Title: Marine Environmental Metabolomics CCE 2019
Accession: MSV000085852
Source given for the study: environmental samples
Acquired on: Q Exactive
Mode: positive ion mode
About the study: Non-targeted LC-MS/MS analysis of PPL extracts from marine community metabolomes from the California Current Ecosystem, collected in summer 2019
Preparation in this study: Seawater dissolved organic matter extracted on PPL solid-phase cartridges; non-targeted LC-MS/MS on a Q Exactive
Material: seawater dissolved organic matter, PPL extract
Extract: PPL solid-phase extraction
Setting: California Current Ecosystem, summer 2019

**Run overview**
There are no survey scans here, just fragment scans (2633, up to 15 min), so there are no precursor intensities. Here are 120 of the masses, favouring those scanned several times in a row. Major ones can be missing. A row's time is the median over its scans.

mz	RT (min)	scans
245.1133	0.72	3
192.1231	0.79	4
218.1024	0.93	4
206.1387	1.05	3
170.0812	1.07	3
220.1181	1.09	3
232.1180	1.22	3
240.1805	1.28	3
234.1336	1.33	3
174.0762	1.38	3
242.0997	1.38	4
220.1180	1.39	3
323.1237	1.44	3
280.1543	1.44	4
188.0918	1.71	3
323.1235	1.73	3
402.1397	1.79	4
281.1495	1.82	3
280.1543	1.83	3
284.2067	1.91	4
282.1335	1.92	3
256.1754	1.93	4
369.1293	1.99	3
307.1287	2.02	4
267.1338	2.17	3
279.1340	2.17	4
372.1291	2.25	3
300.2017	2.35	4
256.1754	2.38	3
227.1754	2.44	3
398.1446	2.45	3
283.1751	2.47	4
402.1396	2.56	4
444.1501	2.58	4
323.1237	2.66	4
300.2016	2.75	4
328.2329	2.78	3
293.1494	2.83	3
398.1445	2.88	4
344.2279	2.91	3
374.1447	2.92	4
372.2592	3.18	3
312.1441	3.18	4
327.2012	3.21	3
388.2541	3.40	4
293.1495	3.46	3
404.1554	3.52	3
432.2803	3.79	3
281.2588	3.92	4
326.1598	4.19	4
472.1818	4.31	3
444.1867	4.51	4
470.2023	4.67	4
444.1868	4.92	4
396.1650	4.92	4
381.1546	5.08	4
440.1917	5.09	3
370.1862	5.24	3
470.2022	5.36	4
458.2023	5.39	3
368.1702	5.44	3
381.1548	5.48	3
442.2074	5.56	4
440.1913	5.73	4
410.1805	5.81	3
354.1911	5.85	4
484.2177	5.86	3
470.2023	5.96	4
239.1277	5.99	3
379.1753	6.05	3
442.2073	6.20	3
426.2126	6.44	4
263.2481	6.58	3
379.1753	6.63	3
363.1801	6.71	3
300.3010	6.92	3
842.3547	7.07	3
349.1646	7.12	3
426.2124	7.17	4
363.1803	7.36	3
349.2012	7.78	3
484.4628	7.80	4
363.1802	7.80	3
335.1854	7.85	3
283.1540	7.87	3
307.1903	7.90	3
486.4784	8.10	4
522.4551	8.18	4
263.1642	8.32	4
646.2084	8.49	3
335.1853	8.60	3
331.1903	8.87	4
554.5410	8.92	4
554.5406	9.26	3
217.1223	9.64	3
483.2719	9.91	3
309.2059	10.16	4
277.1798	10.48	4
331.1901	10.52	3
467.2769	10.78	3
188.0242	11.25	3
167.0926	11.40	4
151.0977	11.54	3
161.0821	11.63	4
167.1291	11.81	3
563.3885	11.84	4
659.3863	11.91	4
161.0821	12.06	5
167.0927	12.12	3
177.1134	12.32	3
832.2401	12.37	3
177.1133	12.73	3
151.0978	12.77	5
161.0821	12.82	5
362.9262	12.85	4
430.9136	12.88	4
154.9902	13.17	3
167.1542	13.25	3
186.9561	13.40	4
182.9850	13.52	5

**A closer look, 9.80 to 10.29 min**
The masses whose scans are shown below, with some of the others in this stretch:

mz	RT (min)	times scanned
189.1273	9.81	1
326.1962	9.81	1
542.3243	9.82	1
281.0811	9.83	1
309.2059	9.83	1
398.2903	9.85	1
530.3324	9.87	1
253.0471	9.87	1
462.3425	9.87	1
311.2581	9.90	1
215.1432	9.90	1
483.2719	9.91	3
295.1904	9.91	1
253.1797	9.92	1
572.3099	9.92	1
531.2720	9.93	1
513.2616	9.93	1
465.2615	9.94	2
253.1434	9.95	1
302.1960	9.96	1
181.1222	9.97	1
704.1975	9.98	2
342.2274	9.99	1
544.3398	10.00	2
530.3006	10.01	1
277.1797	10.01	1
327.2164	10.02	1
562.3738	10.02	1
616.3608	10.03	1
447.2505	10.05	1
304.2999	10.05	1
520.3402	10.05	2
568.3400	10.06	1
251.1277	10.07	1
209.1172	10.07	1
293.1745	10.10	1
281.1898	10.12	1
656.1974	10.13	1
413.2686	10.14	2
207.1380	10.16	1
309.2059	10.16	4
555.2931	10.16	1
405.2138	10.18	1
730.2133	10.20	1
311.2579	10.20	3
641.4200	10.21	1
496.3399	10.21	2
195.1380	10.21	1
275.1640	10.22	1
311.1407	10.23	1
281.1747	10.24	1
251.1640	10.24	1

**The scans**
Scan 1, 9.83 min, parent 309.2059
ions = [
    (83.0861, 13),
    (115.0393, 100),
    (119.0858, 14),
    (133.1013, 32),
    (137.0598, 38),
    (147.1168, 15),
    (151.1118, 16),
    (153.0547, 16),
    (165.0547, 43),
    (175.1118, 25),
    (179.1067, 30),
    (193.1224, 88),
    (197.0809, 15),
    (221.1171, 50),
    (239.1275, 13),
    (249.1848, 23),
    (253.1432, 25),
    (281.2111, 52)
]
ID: The ion is C18H29O4+.
Peak assignments: m/z 83.0861 C6H11+; m/z 115.0393 C5H7O3+; m/z 119.0858 C9H11+; m/z 137.0598 C8H9O2+; m/z 147.1168 C11H15+; m/z 151.1118 C10H15O+; m/z 153.0547 C8H9O3+; m/z 165.0547 C9H9O3+; m/z 175.1118 C12H15O+; m/z 179.1067 C11H15O2+; m/z 193.1224 C12H17O2+; m/z 197.0809 C10H13O4+; m/z 221.1171 C13H17O3+; m/z 239.1275 C13H19O4+; m/z 249.1848 C16H25O2+; m/z 281.2111 C17H29O3+

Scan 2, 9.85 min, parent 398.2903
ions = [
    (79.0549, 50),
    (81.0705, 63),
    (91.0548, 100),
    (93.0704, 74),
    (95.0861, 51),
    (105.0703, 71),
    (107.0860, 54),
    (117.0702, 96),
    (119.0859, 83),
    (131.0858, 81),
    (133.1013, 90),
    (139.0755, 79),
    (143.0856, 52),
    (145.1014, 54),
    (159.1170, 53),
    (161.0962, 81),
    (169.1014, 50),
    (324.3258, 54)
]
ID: Likely formula C22H36O5 ([M+NH4]+, ion C22H40NO5+).
Peak assignments: m/z 79.0549 C6H7+; m/z 81.0705 C6H9+; m/z 91.0548 C7H7+; m/z 93.0704 C7H9+; m/z 95.0861 C7H11+; m/z 105.0703 C8H9+; m/z 107.0860 C8H11+; m/z 117.0702 C9H9+; m/z 119.0859 C9H11+; m/z 131.0858 C10H11+; m/z 139.0755 C8H11O2+; m/z 143.0856 C11H11+; m/z 145.1014 C11H13+; m/z 159.1170 C12H15+; m/z 161.0962 C11H13O+; m/z 169.1014 C13H13+

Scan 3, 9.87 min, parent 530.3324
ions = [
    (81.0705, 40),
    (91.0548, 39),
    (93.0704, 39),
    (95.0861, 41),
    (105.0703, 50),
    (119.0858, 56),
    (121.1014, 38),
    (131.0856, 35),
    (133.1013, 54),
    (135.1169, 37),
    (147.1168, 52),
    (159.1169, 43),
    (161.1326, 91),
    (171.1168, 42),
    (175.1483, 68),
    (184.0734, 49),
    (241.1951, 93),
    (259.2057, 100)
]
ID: Tentative formulas, best first: C27H48NO9+ 0.87. If C27H48NO9+: peaks explained: 259.2057 C18H27O+, 241.1951 C18H25+, 175.1483 C13H19+, 171.1168 C13H15+, 161.1326 C12H17+, 159.1169 C12H15+, 147.1168 C11H15+, 135.1169 C10H15+, 131.0856 C10H11+, 121.1014 C9H13+, 119.0858 C9H11+, 105.0703 C8H9+, 95.0861 C7H11+, 93.0704 C7H9+, 91.0548 C7H7+, 81.0705 C6H9+.

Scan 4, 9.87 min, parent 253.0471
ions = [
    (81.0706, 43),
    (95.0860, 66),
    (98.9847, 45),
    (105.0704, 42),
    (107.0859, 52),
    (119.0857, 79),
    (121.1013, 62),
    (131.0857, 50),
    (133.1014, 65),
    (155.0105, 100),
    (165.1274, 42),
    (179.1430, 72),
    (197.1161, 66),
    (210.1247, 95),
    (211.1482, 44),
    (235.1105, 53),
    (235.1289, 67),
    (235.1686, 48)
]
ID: Tentative composition C10H14KO5+.

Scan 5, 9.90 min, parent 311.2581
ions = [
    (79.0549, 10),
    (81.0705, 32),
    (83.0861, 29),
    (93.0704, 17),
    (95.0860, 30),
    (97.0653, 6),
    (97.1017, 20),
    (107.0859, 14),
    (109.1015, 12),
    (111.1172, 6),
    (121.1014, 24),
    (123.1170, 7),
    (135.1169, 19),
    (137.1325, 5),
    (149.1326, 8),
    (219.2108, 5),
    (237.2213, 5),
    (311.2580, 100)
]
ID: The ion is C19H35O3+. Class: Glycerolipids.
Peak assignments: m/z 79.0549 C6H7+; m/z 81.0705 C6H9+; m/z 83.0861 C6H11+; m/z 93.0704 C7H9+; m/z 95.0860 C7H11+; m/z 97.0653 C6H9O+; m/z 97.1017 C7H13+; m/z 107.0859 C8H11+; m/z 109.1015 C8H13+; m/z 111.1172 C8H15+; m/z 121.1014 C9H13+; m/z 123.1170 C9H15+; m/z 135.1169 C10H15+; m/z 137.1325 C10H17+; m/z 149.1326 C11H17+; m/z 219.2108 C16H27+; m/z 237.2213 C16H29O+; m/z 311.2580 C19H35O3+ precursor

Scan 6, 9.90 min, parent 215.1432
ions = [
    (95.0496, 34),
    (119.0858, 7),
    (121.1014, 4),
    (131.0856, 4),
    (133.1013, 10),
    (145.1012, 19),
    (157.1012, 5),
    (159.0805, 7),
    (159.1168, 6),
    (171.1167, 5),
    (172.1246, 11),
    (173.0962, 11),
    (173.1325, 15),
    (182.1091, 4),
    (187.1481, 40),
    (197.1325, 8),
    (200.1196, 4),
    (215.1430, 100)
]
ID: The ion is C15H19O+.
Peak assignments: m/z 95.0496 C6H7O+; m/z 119.0858 C9H11+; m/z 121.1014 C9H13+; m/z 131.0856 C10H11+; m/z 145.1012 C11H13+; m/z 157.1012 C12H13+; m/z 159.0805 C11H11O+; m/z 159.1168 C12H15+; m/z 171.1167 C13H15+; m/z 172.1246 C13H16+•; m/z 173.0962 C12H13O+; m/z 173.1325 C13H17+; m/z 182.1091 C14H14+•; m/z 187.1481 C14H19+; m/z 197.1325 C15H17+; m/z 200.1196 C14H16O+•; m/z 215.1430 C15H19O+ precursor

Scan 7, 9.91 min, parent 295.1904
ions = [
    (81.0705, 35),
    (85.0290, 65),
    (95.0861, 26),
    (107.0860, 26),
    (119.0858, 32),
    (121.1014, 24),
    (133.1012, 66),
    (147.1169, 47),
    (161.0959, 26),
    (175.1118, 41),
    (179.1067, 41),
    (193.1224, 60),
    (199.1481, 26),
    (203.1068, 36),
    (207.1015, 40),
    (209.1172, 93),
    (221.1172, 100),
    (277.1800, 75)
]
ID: Mass differences fit H2O to 277.1800. By mass alone: 147.1169 C11H15+, 121.1014 C9H13+, 119.0858 C9H11+, 107.0860 C8H11+, 95.0861 C7H11+, 85.0290 C4H5O2+, 81.0705 C6H9+.

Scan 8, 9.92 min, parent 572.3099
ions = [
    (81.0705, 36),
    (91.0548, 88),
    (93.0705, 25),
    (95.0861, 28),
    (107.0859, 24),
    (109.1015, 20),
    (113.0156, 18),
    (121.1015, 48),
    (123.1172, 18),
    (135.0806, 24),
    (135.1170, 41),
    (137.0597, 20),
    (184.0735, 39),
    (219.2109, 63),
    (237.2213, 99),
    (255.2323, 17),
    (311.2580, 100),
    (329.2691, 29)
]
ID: By mass alone: 135.1170 C10H15+, 135.0806 C9H11O+, 123.1172 C9H15+, 121.1015 C9H13+, 109.1015 C8H13+, 107.0859 C8H11+, 95.0861 C7H11+, 93.0705 C7H9+, 91.0548 C7H7+, 81.0705 C6H9+.

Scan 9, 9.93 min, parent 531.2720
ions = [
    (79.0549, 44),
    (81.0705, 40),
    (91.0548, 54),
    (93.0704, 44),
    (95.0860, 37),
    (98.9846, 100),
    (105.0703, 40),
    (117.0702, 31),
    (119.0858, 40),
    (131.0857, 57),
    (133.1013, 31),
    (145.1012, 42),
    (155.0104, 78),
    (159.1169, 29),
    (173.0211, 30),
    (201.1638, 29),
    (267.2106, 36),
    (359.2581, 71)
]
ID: Tentatively the lipid LPG 20:5 (C26H43O9P, [M+H]+).
Peak assignments: m/z 79.0549 C6H7+; m/z 81.0705 C6H9+; m/z 91.0548 C7H7+; m/z 93.0704 C7H9+; m/z 95.0860 C7H11+; m/z 98.9846 H4O4P+; m/z 105.0703 C8H9+; m/z 117.0702 C9H9+; m/z 119.0858 C9H11+; m/z 131.0857 C10H11+; m/z 145.1012 C11H13+; m/z 155.0104 C3H8O5P+; m/z 159.1169 C12H15+; m/z 173.0211 C3H10O6P+; m/z 201.1638 C15H21+; m/z 267.2106 C20H27+; m/z 359.2581 C23H35O3+

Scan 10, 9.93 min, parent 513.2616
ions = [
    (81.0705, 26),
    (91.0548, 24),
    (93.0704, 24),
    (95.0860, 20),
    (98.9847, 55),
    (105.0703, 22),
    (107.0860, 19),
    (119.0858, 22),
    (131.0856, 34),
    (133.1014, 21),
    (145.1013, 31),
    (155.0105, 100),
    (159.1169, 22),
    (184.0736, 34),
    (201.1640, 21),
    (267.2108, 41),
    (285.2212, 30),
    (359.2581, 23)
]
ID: Appears at about the same time as scan 9, and together they fit one molecule, C26H43O9P, as [M+H]+ there and [M+H-H2O]+ here. Going by this scan only: Tentative formulas, best first: C26H42O8P+ 0.39. By mass alone: 159.1169 C12H15+, 145.1013 C11H13+, 131.0856 C10H11+, 119.0858 C9H11+, 107.0860 C8H11+, 105.0703 C8H9+, 95.0860 C7H11+, 93.0704 C7H9+, 91.0548 C7H7+, 81.0705 C6H9+.

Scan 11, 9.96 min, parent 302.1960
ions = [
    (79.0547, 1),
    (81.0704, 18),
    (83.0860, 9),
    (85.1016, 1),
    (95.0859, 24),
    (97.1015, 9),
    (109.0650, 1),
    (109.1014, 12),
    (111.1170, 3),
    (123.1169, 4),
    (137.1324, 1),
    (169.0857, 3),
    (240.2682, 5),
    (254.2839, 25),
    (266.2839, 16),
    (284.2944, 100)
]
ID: Tentative composition C15H28NO5+. Some main peaks are unassigned, so the spectrum may be mixed.

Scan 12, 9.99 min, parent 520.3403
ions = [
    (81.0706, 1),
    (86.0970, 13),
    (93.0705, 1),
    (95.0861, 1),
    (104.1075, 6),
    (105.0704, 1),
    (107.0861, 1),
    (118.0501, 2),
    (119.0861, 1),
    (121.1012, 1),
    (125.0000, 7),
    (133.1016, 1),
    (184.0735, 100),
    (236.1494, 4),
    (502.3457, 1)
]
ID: Lipid: LPC 18:2 (C26H50NO7P, [M+H]+).
Peak assignments: m/z 86.0970 C5H12N+; m/z 104.1075 C5H14NO+; m/z 125.0000 C2H6O4P+; m/z 184.0735 C5H15NO4P+

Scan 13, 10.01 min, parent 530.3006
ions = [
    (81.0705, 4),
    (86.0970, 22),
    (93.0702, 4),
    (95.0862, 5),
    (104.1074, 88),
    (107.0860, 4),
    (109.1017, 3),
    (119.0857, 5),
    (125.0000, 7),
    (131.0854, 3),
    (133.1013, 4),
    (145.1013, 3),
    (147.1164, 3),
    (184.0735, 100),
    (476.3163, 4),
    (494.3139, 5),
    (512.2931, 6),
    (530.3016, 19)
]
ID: Tentative formulas, best first: C32H40N3O4+ 0.18. By mass alone: 104.1074 C5H14NO+, 86.0970 C5H12N+.

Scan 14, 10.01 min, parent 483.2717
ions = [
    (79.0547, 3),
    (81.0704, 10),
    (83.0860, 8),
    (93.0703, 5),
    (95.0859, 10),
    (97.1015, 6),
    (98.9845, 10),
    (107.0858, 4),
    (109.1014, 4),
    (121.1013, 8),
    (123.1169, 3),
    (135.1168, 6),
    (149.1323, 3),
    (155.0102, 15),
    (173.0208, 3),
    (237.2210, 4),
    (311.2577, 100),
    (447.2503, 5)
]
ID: The ion is C22H44O9P+.

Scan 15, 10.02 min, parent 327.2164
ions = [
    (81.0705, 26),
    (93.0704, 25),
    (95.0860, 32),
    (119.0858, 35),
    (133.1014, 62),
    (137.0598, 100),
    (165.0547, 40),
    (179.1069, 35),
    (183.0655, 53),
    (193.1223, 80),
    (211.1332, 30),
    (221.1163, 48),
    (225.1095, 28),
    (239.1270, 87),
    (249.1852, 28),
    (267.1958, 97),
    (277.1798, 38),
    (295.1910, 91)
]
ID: Likely formula C18H30O5 ([M+H]+, ion C18H31O5+).
Peak assignments: m/z 81.0705 C6H9+; m/z 93.0704 C7H9+; m/z 95.0860 C7H11+; m/z 119.0858 C9H11+; m/z 137.0598 C8H9O2+; m/z 165.0547 C9H9O3+; m/z 179.1069 C11H15O2+; m/z 183.0655 C9H11O4+; m/z 193.1223 C12H17O2+; m/z 211.1332 C12H19O3+; m/z 249.1852 C16H25O2+; m/z 267.1958 C16H27O3+; m/z 277.1798 C17H25O3+; m/z 295.1910 C17H27O4+

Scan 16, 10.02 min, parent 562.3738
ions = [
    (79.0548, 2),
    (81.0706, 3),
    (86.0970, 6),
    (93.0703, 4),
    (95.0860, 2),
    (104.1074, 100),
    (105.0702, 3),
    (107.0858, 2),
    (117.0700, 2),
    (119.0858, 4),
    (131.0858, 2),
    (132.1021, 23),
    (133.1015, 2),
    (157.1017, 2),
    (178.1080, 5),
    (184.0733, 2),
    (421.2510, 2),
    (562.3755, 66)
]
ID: Tentative composition C32H52NO7+.
Peak assignments: m/z 86.0970 C5H12N+; m/z 104.1074 C5H14NO+; m/z 132.1021 C6H14NO2+; m/z 178.1080 C7H16NO4+; m/z 562.3755 C32H52NO7+ precursor

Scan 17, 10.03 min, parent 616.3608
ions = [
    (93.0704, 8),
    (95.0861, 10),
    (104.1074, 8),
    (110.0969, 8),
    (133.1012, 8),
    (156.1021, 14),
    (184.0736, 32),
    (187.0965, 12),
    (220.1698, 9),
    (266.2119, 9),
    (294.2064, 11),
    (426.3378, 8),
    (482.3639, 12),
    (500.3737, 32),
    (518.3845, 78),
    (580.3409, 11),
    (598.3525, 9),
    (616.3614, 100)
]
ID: Tentative formulas, best first: C31H55NO9P+ 0.87. The first would be C31H54NO9P as [M+H]+. If C31H55NO9P+: fragments: 598.3525 C31H53NO8P+, 580.3409 C31H51NO7P+, 518.3845 C31H52NO5+, 426.3378 C28H44NO2+, 294.2064 C17H28NO3+, 266.2119 C16H28NO2+, 220.1698 C14H22NO+, 187.0965 C9H15O4+, 184.0736 C5H15NO4P+, 156.1021 C8H14NO2+, 110.0969 C7H12N+, 104.1074 C5H14NO+, 95.0861 C7H11+, 93.0704 C7H9+. Mass differences fit H2O to 598.3525, 2 H2O to 580.3409, H3PO4 to 518.3845.

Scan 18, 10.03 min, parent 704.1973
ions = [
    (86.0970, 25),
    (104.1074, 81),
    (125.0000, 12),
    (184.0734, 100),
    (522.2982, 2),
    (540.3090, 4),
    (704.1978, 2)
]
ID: By mass alone: 104.1074 C5H14NO+, 86.0970 C5H12N+.

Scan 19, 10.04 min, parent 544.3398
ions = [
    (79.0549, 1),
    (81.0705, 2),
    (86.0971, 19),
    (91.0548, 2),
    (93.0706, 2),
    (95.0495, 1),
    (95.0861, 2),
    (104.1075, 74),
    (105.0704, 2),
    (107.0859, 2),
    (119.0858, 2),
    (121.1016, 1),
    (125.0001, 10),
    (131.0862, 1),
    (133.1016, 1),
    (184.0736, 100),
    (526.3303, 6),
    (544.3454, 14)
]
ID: lysophosphatidylcholine; LPC 20:4; C28H50NO7P; [M+H]+.
Peak assignments: m/z 86.0971 C5H12N+; m/z 104.1075 C5H14NO+; m/z 125.0001 C2H6O4P+; m/z 184.0736 C5H15NO4P+; m/z 526.3303 C28H49NO6P+; m/z 544.3454 C28H51NO7P+ precursor

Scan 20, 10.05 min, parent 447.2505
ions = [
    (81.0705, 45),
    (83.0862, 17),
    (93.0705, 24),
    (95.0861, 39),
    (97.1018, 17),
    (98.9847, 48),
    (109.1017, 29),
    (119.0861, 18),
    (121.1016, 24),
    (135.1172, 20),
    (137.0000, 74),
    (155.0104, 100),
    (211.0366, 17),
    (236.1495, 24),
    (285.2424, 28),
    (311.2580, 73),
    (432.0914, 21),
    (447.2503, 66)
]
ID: Tentative composition C22H40O7P+.
Peak assignments: m/z 81.0705 C6H9+; m/z 83.0862 C6H11+; m/z 93.0705 C7H9+; m/z 95.0861 C7H11+; m/z 97.1018 C7H13+; m/z 98.9847 H4O4P+; m/z 109.1017 C8H13+; m/z 119.0861 C9H11+; m/z 121.1016 C9H13+; m/z 135.1172 C10H15+; m/z 137.0000 C3H6O4P+; m/z 155.0104 C3H8O5P+; m/z 211.0366 C6H12O6P+; m/z 285.2424 C17H33O3+; m/z 447.2503 C22H40O7P+ precursor

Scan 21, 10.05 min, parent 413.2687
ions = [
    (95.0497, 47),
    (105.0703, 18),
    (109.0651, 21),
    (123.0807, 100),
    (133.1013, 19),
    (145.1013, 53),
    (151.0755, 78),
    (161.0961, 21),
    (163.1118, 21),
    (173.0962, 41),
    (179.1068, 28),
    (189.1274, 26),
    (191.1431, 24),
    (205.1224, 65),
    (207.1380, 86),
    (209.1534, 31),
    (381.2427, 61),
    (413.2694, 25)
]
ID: The ion is C26H37O4+.
Peak assignments: m/z 95.0497 C6H7O+; m/z 105.0703 C8H9+; m/z 109.0651 C7H9O+; m/z 123.0807 C8H11O+; m/z 145.1013 C11H13+; m/z 151.0755 C9H11O2+; m/z 161.0961 C11H13O+; m/z 163.1118 C11H15O+; m/z 173.0962 C12H13O+; m/z 179.1068 C11H15O2+; m/z 189.1274 C13H17O+; m/z 191.1431 C13H19O+; m/z 205.1224 C13H17O2+; m/z 207.1380 C13H19O2+; m/z 209.1534 C13H21O2+; m/z 381.2427 C25H33O3+; m/z 413.2694 C26H37O4+ precursor

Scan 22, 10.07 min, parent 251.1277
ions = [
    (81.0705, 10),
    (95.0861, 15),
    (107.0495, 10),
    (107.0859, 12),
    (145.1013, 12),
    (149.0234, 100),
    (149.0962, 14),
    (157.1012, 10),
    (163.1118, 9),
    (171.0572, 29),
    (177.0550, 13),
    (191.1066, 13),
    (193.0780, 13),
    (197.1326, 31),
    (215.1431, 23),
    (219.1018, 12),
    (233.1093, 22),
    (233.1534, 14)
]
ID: Mass differences fit CH4O to 219.1018, C2H4O2 to 191.1066. By mass alone: 163.1118 C11H15O+, 157.1012 C12H13+, 149.0962 C10H13O+, 149.0234 C8H5O3+, 145.1013 C11H13+, 107.0859 C8H11+, 107.0495 C7H7O+, 95.0861 C7H11+, 81.0705 C6H9+.

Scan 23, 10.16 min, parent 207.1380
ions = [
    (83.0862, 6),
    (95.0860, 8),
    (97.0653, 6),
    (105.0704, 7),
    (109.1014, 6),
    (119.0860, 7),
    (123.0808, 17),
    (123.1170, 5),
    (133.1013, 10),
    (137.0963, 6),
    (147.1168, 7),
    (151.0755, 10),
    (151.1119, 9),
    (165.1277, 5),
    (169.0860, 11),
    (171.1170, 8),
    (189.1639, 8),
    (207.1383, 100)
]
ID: The ion is C13H19O2+.
Peak assignments: m/z 83.0862 C6H11+; m/z 95.0860 C7H11+; m/z 97.0653 C6H9O+; m/z 105.0704 C8H9+; m/z 109.1014 C8H13+; m/z 119.0860 C9H11+; m/z 123.0808 C8H11O+; m/z 123.1170 C9H15+; m/z 137.0963 C9H13O+; m/z 147.1168 C11H15+; m/z 151.0755 C9H11O2+; m/z 151.1119 C10H15O+; m/z 165.1277 C11H17O+; m/z 171.1170 C13H15+; m/z 207.1383 C13H19O2+ precursor

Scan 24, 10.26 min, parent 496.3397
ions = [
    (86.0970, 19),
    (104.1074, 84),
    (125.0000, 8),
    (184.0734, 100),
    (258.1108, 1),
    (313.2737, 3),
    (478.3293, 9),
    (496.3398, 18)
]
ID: Fragments are those of a lysophosphatidylcholine. Mass fits LPC 16:0, C24H50NO7P, as [M+H]+.
Peak assignments: m/z 86.0970 C5H12N+; m/z 104.1074 C5H14NO+; m/z 125.0000 C2H6O4P+; m/z 184.0734 C5H15NO4P+; m/z 478.3293 C24H49NO6P+; m/z 496.3398 C24H51NO7P+ precursor

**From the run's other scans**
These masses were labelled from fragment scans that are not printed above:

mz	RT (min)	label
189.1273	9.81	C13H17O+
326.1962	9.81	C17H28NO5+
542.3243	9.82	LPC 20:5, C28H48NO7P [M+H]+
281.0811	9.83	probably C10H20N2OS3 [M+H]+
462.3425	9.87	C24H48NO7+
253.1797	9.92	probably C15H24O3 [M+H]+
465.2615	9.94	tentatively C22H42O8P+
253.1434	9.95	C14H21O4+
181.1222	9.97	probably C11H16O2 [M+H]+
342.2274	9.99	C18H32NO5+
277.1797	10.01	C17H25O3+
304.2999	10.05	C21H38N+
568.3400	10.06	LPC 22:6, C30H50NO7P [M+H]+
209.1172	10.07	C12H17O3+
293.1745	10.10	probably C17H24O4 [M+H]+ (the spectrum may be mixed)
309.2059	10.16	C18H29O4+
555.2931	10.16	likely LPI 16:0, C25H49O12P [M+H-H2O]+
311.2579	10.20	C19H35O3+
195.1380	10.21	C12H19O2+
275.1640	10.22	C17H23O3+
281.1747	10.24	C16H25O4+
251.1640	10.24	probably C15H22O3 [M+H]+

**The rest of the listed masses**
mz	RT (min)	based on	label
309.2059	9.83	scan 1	C18H29O4+
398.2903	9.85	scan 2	probably C22H36O5 [M+NH4]+
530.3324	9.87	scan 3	unassigned
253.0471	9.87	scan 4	tentatively C10H14KO5+
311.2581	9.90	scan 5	C19H35O3+
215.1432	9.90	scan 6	C15H19O+
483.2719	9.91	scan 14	probably C22H44O9P+
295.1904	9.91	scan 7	unassigned
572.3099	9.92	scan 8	unassigned
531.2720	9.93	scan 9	tentatively LPG 20:5, C26H43O9P [M+H]+
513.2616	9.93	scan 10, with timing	probably [M+H-H2O]+ of the molecule that gives 531.2720 (tentatively LPG 20:5)
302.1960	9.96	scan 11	tentatively C15H28NO5+ (the spectrum may be mixed)
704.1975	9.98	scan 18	unassigned
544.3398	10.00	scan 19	LPC 20:4, C28H50NO7P [M+H]+
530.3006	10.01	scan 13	unassigned
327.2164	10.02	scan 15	probably C18H30O5 [M+H]+
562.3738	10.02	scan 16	tentatively C32H52NO7+
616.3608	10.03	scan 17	unassigned
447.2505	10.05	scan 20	tentatively C22H40O7P+
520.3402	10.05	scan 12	LPC 18:2, C26H50NO7P [M+H]+
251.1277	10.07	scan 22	unassigned
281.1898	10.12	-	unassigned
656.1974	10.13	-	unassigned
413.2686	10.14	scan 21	C26H37O4+
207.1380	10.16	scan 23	C13H19O2+
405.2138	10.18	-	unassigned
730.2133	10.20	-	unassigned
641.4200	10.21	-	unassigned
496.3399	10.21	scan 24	LPC 16:0, C24H50NO7P [M+H]+
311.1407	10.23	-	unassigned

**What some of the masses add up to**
- At 9.93 min, 2 masses probably come from one molecule, tentatively LPG 20:5 (C26H43O9P): 531.2720 [M+H]+ and 513.2616 [M+H-H2O]+.